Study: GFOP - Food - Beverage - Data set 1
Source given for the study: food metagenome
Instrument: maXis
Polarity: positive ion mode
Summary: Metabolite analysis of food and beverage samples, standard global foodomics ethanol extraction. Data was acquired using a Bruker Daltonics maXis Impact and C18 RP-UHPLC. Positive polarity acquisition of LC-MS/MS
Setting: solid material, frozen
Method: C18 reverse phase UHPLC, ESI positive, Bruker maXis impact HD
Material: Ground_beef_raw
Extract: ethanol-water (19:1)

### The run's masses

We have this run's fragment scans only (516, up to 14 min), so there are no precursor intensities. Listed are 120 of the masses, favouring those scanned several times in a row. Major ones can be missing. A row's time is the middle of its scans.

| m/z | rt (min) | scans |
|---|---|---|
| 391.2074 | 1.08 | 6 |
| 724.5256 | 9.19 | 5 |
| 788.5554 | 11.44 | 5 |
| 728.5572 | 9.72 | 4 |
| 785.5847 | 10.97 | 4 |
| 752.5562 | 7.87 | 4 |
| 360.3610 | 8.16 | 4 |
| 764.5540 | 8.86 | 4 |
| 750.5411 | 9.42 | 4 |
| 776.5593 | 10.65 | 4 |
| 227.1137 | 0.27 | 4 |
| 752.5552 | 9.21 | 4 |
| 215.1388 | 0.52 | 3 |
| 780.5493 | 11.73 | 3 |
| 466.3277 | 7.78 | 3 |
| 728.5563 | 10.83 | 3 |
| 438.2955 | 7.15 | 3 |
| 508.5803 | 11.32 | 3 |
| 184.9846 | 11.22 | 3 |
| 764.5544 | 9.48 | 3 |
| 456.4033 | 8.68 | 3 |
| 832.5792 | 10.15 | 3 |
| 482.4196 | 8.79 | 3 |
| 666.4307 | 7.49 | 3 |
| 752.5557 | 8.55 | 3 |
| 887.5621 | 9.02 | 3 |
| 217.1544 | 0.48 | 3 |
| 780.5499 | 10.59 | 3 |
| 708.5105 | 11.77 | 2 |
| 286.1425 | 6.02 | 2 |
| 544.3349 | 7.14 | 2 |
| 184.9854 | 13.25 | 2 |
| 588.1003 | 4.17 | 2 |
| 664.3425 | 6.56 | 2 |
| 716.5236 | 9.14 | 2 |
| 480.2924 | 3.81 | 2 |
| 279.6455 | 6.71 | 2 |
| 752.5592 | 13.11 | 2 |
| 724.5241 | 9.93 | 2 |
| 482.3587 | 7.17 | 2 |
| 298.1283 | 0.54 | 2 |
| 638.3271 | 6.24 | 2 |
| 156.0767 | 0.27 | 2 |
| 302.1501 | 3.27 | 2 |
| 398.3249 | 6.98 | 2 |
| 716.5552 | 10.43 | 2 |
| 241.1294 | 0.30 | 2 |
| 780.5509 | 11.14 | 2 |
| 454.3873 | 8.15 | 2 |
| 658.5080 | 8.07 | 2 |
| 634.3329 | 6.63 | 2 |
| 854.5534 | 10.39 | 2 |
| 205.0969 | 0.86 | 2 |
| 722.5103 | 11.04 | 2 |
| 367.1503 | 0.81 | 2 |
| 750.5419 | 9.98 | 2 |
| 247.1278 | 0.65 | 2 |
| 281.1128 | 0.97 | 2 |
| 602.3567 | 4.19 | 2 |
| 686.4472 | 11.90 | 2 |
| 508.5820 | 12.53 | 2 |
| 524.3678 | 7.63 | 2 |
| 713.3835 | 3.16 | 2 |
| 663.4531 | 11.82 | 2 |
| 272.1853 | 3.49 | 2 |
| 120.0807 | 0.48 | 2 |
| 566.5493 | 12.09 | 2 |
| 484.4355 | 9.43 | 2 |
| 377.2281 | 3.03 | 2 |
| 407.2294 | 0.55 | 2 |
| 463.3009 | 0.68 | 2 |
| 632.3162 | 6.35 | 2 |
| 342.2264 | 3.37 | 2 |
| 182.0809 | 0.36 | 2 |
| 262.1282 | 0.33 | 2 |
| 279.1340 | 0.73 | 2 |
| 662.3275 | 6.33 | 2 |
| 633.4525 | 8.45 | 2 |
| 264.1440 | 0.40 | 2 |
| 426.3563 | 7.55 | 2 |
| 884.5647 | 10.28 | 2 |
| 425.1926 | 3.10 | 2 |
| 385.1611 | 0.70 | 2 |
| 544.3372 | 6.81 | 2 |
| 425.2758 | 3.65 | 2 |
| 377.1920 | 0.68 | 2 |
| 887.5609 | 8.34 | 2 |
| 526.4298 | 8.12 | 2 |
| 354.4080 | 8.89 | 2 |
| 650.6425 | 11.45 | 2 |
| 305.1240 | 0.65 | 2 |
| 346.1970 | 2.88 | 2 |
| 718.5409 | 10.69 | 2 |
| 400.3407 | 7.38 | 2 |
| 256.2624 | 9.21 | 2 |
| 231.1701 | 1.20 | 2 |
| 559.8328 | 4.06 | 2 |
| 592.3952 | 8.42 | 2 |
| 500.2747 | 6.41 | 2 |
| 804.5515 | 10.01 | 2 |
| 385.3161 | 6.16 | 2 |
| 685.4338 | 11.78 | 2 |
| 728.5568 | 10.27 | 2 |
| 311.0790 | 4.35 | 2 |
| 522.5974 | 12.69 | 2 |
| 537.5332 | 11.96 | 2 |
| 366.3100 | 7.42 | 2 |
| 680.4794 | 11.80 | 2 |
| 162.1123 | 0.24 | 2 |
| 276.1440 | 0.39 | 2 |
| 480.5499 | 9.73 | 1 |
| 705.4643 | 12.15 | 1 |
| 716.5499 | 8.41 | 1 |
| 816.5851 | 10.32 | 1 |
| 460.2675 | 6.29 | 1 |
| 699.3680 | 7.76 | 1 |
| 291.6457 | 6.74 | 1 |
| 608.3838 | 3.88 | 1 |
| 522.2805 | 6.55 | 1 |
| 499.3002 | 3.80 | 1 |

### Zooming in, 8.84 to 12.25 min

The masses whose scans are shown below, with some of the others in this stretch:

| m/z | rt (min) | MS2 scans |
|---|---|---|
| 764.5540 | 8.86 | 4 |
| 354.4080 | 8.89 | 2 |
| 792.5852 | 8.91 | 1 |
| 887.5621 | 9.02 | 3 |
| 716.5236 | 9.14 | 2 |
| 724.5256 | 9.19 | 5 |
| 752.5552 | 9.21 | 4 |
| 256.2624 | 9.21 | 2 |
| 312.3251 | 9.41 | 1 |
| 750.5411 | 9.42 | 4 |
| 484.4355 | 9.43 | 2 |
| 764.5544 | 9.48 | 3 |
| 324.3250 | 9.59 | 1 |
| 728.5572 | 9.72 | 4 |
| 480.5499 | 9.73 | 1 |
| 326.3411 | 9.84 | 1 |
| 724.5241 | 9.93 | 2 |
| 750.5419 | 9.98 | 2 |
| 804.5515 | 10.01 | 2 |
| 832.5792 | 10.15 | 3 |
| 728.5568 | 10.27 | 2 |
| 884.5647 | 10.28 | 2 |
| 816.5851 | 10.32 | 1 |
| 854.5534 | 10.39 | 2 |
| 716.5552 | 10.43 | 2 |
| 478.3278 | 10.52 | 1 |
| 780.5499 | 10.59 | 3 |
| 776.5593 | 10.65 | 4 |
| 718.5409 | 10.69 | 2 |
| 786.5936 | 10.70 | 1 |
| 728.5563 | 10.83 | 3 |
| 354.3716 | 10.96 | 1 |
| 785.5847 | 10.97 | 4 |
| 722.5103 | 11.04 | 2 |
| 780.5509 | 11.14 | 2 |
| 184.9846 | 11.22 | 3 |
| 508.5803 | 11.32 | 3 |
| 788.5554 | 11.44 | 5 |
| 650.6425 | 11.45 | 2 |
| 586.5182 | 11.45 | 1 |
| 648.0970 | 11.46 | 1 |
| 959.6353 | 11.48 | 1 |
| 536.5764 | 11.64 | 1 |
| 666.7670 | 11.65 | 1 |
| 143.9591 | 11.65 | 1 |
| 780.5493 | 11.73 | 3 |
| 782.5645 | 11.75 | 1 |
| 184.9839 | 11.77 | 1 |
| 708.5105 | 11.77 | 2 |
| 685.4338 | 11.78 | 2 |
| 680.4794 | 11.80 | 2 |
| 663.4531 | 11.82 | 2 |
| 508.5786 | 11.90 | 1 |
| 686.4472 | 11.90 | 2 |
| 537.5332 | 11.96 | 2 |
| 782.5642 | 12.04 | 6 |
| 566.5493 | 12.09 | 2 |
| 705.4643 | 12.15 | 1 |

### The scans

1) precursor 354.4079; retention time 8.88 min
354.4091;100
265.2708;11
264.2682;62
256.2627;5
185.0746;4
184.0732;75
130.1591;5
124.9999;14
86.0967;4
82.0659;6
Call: Fragments with one fitting formula: 130.1591 C8H20N+, 86.0967 C5H12N+, 82.0659 C5H8N+. No confident formula. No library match.

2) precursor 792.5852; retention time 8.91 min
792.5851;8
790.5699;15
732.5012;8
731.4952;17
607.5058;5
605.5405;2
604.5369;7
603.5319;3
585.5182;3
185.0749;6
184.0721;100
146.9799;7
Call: Likely the lipid PC O-38:6 (C46H82NO7P, [M+H]+). Estimated probability 0.87.
Peaks:
792.5851: C46H83NO7P+ precursor
604.5369: C35H75NO4P+

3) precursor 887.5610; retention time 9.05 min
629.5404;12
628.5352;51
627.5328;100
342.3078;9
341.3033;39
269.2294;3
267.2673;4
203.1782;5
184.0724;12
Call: Ion C47H84O13P+, likely [M+H]+ of C47H83O13P; structure open. Estimated probability 0.99.
Peaks:
627.5328: C41H71O4+
341.3033: C21H41O3+
267.2673: C18H35O+
203.1782: C15H23+

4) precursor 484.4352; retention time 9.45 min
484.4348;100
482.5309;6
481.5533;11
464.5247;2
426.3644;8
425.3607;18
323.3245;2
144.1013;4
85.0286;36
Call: [M+H]+ of CAR 22:0, C29H57NO4 (rule-based lipid annotation). Branching and the place of the chain on the backbone are not determined.
Peaks:
484.4348: C29H58NO4+ precursor
425.3607: C26H49O4+ (C3H9N lost)
144.1013: C7H14NO2+
85.0286: C4H5O2+

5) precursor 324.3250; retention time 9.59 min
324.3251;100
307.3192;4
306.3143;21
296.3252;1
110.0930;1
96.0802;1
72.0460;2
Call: Ion C21H42NO+, likely [M+H]+ of C21H41NO; structure open. Estimated probability 0.76.
Peaks:
324.3251: C21H42NO+ precursor
306.3143: C21H40N+ (H2O lost)

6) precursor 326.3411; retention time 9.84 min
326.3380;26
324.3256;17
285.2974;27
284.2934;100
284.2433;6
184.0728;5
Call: The ion is C21H44NO+. Estimated probability 0.95.
Ranked candidates for C21H43NO [M+H]+:
N-propan-2-yloctadecanamide, CCCCCCCCCCCCCCCCCC(=O)NC(C)C (0.22)
16-methyl-N-propan-2-ylheptadecanamide, CC(C)CCCCCCCCCCCCCCC(=O)NC(C)C (0.07)
something else (0.71)
Peaks:
326.3380: C21H44NO+ precursor
284.2934: C18H38NO+ (C3H6 lost)

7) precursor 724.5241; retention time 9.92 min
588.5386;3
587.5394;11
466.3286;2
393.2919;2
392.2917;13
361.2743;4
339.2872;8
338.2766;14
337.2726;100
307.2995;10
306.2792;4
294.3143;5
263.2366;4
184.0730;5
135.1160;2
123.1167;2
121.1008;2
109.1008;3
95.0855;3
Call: [M+H]+ of PE O-36:5, C41H74NO7P. Estimated probability 0.94.
Peaks:
587.5394: C39H71O3+
361.2743: C23H37O3+
339.2872: C21H39O3+
337.2726: C21H37O3+
307.2995: C21H39O+
294.3143: C20H40N+
263.2366: C18H31O+

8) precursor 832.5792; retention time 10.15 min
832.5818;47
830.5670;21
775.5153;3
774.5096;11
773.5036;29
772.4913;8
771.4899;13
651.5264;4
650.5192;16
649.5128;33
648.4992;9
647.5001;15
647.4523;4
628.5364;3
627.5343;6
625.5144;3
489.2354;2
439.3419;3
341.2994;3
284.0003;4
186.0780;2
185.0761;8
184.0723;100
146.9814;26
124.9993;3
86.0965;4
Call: Tentative composition C46H84NNaO8P+. Estimated probability 0.61.
Peaks:
832.5818: C46H84NNaO8P+ precursor
773.5036: C43H75NaO8P+ (C3H9N lost)
146.9814: C2H5NaO4P+
86.0965: C5H12N+

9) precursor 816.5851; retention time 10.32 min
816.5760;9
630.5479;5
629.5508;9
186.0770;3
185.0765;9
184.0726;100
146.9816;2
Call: Tentative composition C46H84NNaO7P+. Estimated probability 0.85.

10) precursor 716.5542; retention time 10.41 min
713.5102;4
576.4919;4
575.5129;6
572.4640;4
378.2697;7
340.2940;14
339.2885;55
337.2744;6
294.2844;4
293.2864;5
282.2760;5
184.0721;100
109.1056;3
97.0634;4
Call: Lipid: PC O-32:2 (C40H78NO7P, [M+H]+). Only the total of carbons and double bonds is known.
Peaks:
576.4919: C36H66NO4+
575.5129: C34H72O4P+
339.2885: C21H39O3+
337.2744: C21H37O3+
293.2864: C20H37O+
282.2760: C18H36NO+
97.0634: C6H9O+

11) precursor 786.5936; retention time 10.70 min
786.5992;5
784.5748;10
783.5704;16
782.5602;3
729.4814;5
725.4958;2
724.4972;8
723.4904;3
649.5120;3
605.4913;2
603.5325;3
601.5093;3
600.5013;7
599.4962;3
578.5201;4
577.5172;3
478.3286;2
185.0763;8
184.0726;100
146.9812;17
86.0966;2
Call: The ion is C44H85NO8P+. Estimated probability 0.99. Likely class: Glycerophospholipids.
Peaks:
786.5992: C44H85NO8P+ precursor
578.5201: C33H73NO4P+

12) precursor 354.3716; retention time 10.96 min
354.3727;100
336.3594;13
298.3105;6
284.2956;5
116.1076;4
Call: The ion is C23H48NO+. Estimated probability 0.94.
Peaks:
354.3727: C23H48NO+ precursor
336.3594: C23H46N+ (H2O lost)
298.3105: C19H40NO+ (C4H8 lost)
284.2956: C18H38NO+ (C5H10 lost)
116.1076: C6H14NO+

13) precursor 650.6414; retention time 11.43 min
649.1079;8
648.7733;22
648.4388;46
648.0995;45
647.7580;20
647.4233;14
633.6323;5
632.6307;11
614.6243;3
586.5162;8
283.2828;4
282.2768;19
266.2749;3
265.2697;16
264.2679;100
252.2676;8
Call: The fragments point to ceramide: Cer 18:1;O2/24:0, C42H83NO3, [M+H]+. Double-bond positions are not determined.
Peaks:
632.6307: C42H82NO2+ (H2O lost)
282.2768: C18H36NO+
264.2679: C18H34N+
252.2676: C17H34N+

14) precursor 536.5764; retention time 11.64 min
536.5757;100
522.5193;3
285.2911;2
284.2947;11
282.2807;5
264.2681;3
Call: Tentative composition C36H74NO+. Estimated probability 0.82.
Ranked candidates for C36H73NO [M+H]+:
N-octadecyloctadecanamide, CCCCCCCCCCCCCCCCCCNC(=O)CCCCCCCCCCCCCCCCC (0.33)
16-methyl-N-(16-methylheptadecyl)heptadecanamide, CC(C)CCCCCCCCCCCCCCCNC(=O)CCCCCCCCCCCCCCC(C)C (0.07)
something else (0.60)
Peaks:
536.5757: C36H74NO+ precursor
284.2947: C18H38NO+
282.2807: C18H36NO+
264.2681: C18H34N+

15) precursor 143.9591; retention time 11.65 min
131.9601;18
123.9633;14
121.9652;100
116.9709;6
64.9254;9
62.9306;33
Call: Reads as inorganic or metal-containing ion. Estimated probability 0.80.

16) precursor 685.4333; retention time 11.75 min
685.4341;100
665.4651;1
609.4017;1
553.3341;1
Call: Tentative composition C42H63NaO4P+. This ion alone may not settle the call.

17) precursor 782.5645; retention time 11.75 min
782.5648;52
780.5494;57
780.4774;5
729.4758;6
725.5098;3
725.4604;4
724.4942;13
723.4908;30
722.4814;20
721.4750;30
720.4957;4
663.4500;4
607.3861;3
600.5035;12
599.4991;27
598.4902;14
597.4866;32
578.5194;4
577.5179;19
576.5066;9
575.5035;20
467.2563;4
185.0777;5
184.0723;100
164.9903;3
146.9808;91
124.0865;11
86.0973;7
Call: Tentative composition C42H82NNaO8P+. Estimated probability 0.86.
Peaks:
782.5648: C42H82NNaO8P+ precursor
723.4908: C39H73NaO8P+ (C3H9N lost)
146.9808: C2H5NaO4P+
86.0973: C5H12N+

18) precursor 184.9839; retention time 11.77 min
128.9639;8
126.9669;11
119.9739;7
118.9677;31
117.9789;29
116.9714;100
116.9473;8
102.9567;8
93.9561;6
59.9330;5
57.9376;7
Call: Reads as inorganic or metal-containing ion. Estimated probability 0.80.

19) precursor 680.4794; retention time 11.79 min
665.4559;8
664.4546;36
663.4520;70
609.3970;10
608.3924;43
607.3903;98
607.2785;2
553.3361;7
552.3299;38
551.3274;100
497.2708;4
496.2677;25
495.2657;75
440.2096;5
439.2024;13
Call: Tentative composition C42H67NO4P+. Estimated probability 0.86.
Peaks:
664.4546: C41H63NO4P+ (CH4 lost)
663.4520: C42H64O4P+ (NH3 lost)
607.3903: C38H56O4P+ (C4H11N lost)
551.3274: C34H48O4P+
495.2657: C30H40O4P+
439.2024: C26H32O4P+

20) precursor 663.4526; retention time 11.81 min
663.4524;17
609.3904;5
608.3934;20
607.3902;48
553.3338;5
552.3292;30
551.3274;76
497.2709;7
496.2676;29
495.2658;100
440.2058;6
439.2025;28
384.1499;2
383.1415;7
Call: C42H63O4P, seen as [M+H]+. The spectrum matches Tris(2,4-di-tert-butylphenyl)phosphate, CC(C)(C)c1cc(C(C)(C)C)ccc1OP(=O)(Oc1ccc(C(C)(C)C)cc1C(C)(C)C)Oc1ccc(C(C)(C)C)cc1C(C)(C)C (MSI level 2).
Peaks:
663.4524: C42H64O4P+ precursor
607.3902: C38H56O4P+ (C4H8 lost)
551.3274: C34H48O4P+
495.2658: C30H40O4P+
439.2025: C26H32O4P+
383.1415: C22H24O4P+

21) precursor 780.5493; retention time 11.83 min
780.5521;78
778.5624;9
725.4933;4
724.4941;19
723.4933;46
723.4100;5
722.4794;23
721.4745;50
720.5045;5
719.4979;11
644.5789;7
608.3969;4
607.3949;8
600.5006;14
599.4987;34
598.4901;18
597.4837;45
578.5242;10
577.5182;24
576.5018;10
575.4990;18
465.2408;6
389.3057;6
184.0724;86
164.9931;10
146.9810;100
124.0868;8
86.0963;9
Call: A weak lead: PC 34:2, C42H80NO8P, [M+Na]+. Estimated probability 0.58.
Peaks:
780.5521: C42H80NNaO8P+ precursor
723.4933: C39H73NaO8P+ (C3H7N lost)
721.4745: C39H71NaO8P+ (C3H9N lost)
719.4979: C40H73NaO7P+ (C2H7NO lost)
146.9810: C2H5NaO4P+
86.0963: C5H12N+

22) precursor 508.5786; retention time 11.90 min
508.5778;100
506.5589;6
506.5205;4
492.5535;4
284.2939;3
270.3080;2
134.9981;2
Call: The ion is C35H74N+. This scan alone may not settle the call.

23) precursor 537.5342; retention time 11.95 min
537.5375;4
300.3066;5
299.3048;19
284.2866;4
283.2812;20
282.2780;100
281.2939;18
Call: [M+H]+ of C34H68N2O2; a weak lead is N-[2-(hexadecanoylamino)ethyl]hexadecanamide, CCCCCCCCCCCCCCCC(=O)NCCNC(=O)CCCCCCCCCCCCCCC or something close to it. Estimated probability 0.68.
Peaks:
537.5375: C34H69N2O2+ precursor
299.3048: C18H39N2O+
282.2780: C18H36NO+
281.2939: C18H37N2+

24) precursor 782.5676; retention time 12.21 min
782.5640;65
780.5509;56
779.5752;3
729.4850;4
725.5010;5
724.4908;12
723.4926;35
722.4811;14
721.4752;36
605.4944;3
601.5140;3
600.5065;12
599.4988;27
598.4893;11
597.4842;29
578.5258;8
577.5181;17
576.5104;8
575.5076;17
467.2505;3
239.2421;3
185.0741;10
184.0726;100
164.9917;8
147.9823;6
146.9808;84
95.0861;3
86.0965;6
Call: Tentative composition C42H82NNaO8P+. Estimated probability 0.86.
Peaks:
782.5640: C42H82NNaO8P+ precursor
725.5010: C39H75NaO8P+ (C3H7N lost)
724.4908: C38H72NNaO8P+ (C4H10 lost)
723.4926: C39H73NaO8P+ (C3H9N lost)
575.5076: C37H67O4+
164.9917: C2H7NaO5P+
146.9808: C2H5NaO4P+
86.0965: C5H12N+

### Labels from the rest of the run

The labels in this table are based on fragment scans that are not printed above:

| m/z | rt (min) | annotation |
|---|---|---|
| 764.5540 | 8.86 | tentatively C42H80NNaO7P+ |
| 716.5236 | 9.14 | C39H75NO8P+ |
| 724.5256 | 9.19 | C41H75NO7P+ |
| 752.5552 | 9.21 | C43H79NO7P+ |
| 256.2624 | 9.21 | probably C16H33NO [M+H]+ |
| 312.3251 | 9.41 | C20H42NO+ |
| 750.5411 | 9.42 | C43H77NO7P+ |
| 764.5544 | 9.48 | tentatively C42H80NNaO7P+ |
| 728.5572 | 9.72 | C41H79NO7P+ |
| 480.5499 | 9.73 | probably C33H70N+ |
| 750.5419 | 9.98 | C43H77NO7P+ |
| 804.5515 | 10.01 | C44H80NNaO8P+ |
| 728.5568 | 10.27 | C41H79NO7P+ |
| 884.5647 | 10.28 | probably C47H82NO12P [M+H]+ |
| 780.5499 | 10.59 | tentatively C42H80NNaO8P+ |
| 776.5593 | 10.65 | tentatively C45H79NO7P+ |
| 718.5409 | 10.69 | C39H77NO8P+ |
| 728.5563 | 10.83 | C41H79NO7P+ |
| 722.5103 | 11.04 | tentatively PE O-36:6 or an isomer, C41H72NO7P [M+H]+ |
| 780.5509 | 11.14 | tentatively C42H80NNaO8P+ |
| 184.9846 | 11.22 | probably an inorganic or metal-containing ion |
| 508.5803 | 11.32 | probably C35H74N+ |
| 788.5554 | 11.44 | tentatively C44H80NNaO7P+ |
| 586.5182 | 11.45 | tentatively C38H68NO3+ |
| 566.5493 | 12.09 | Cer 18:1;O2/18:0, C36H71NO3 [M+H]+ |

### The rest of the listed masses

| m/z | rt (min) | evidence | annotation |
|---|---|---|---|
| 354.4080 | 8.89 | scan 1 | not assigned |
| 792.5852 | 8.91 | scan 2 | likely PC O-38:6, C46H82NO7P [M+H]+ |
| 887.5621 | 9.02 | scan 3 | probably C47H83O13P [M+H]+ |
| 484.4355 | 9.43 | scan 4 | CAR 22:0, C29H57NO4 [M+H]+ |
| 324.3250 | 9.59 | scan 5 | probably C21H41NO [M+H]+ |
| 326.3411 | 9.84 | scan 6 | C21H44NO+ |
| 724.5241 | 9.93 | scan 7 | PE O-36:5, C41H74NO7P [M+H]+ |
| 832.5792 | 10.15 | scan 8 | tentatively C46H84NNaO8P+ |
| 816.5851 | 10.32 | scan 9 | tentatively C46H84NNaO7P+ |
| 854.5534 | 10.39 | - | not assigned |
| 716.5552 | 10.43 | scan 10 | PC O-32:2, C40H78NO7P [M+H]+ |
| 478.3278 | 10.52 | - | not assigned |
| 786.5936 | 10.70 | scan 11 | C44H85NO8P+ |
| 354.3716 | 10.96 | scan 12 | C23H48NO+ |
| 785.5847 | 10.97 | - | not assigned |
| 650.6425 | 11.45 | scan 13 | Cer 18:1;O2/24:0, C42H83NO3 [M+H]+ |
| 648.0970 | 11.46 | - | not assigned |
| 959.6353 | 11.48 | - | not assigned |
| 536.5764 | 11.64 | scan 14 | tentatively C36H74NO+ |
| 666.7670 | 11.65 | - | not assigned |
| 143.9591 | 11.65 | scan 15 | probably an inorganic or metal-containing ion |
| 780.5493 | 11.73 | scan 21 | tentatively PC 34:2, C42H80NO8P [M+Na]+ |
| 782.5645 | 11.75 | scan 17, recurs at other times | tentatively C42H82NNaO8P+ (perhaps background, or a peak's tail) |
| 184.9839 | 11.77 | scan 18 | probably an inorganic or metal-containing ion |
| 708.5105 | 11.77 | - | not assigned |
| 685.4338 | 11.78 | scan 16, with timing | probably [M+Na]+ of the molecule that gives 663.4531 (putatively Tris(2,4-di-tert-butylphenyl)phosphate), usually a lab contaminant |
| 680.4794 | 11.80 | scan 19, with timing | probably [M+NH4]+ of the molecule that gives 663.4531 (putatively Tris(2,4-di-tert-butylphenyl)phosphate), usually a lab contaminant |
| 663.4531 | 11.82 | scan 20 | putatively Tris(2,4-di-tert-butylphenyl)phosphate, C42H63O4P [M+H]+, usually a lab contaminant |
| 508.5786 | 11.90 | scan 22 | probably C35H74N+ |
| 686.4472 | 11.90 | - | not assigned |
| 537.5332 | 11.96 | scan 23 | tentatively N-[2-(hexadecanoylamino)ethyl]hexadecanamide or an isomer, C34H68N2O2 [M+H]+, usually a lab contaminant |
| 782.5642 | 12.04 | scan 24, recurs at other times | tentatively C42H82NNaO8P+ (perhaps background, or a peak's tail) |
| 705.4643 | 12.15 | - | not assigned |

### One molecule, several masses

- At 11.82 min, 3 masses probably come from one molecule, putatively Tris(2,4-di-tert-butylphenyl)phosphate (C42H63O4P), usually a lab contaminant: 663.4531 [M+H]+, 685.4338 [M+Na]+ and 680.4794 [M+NH4]+.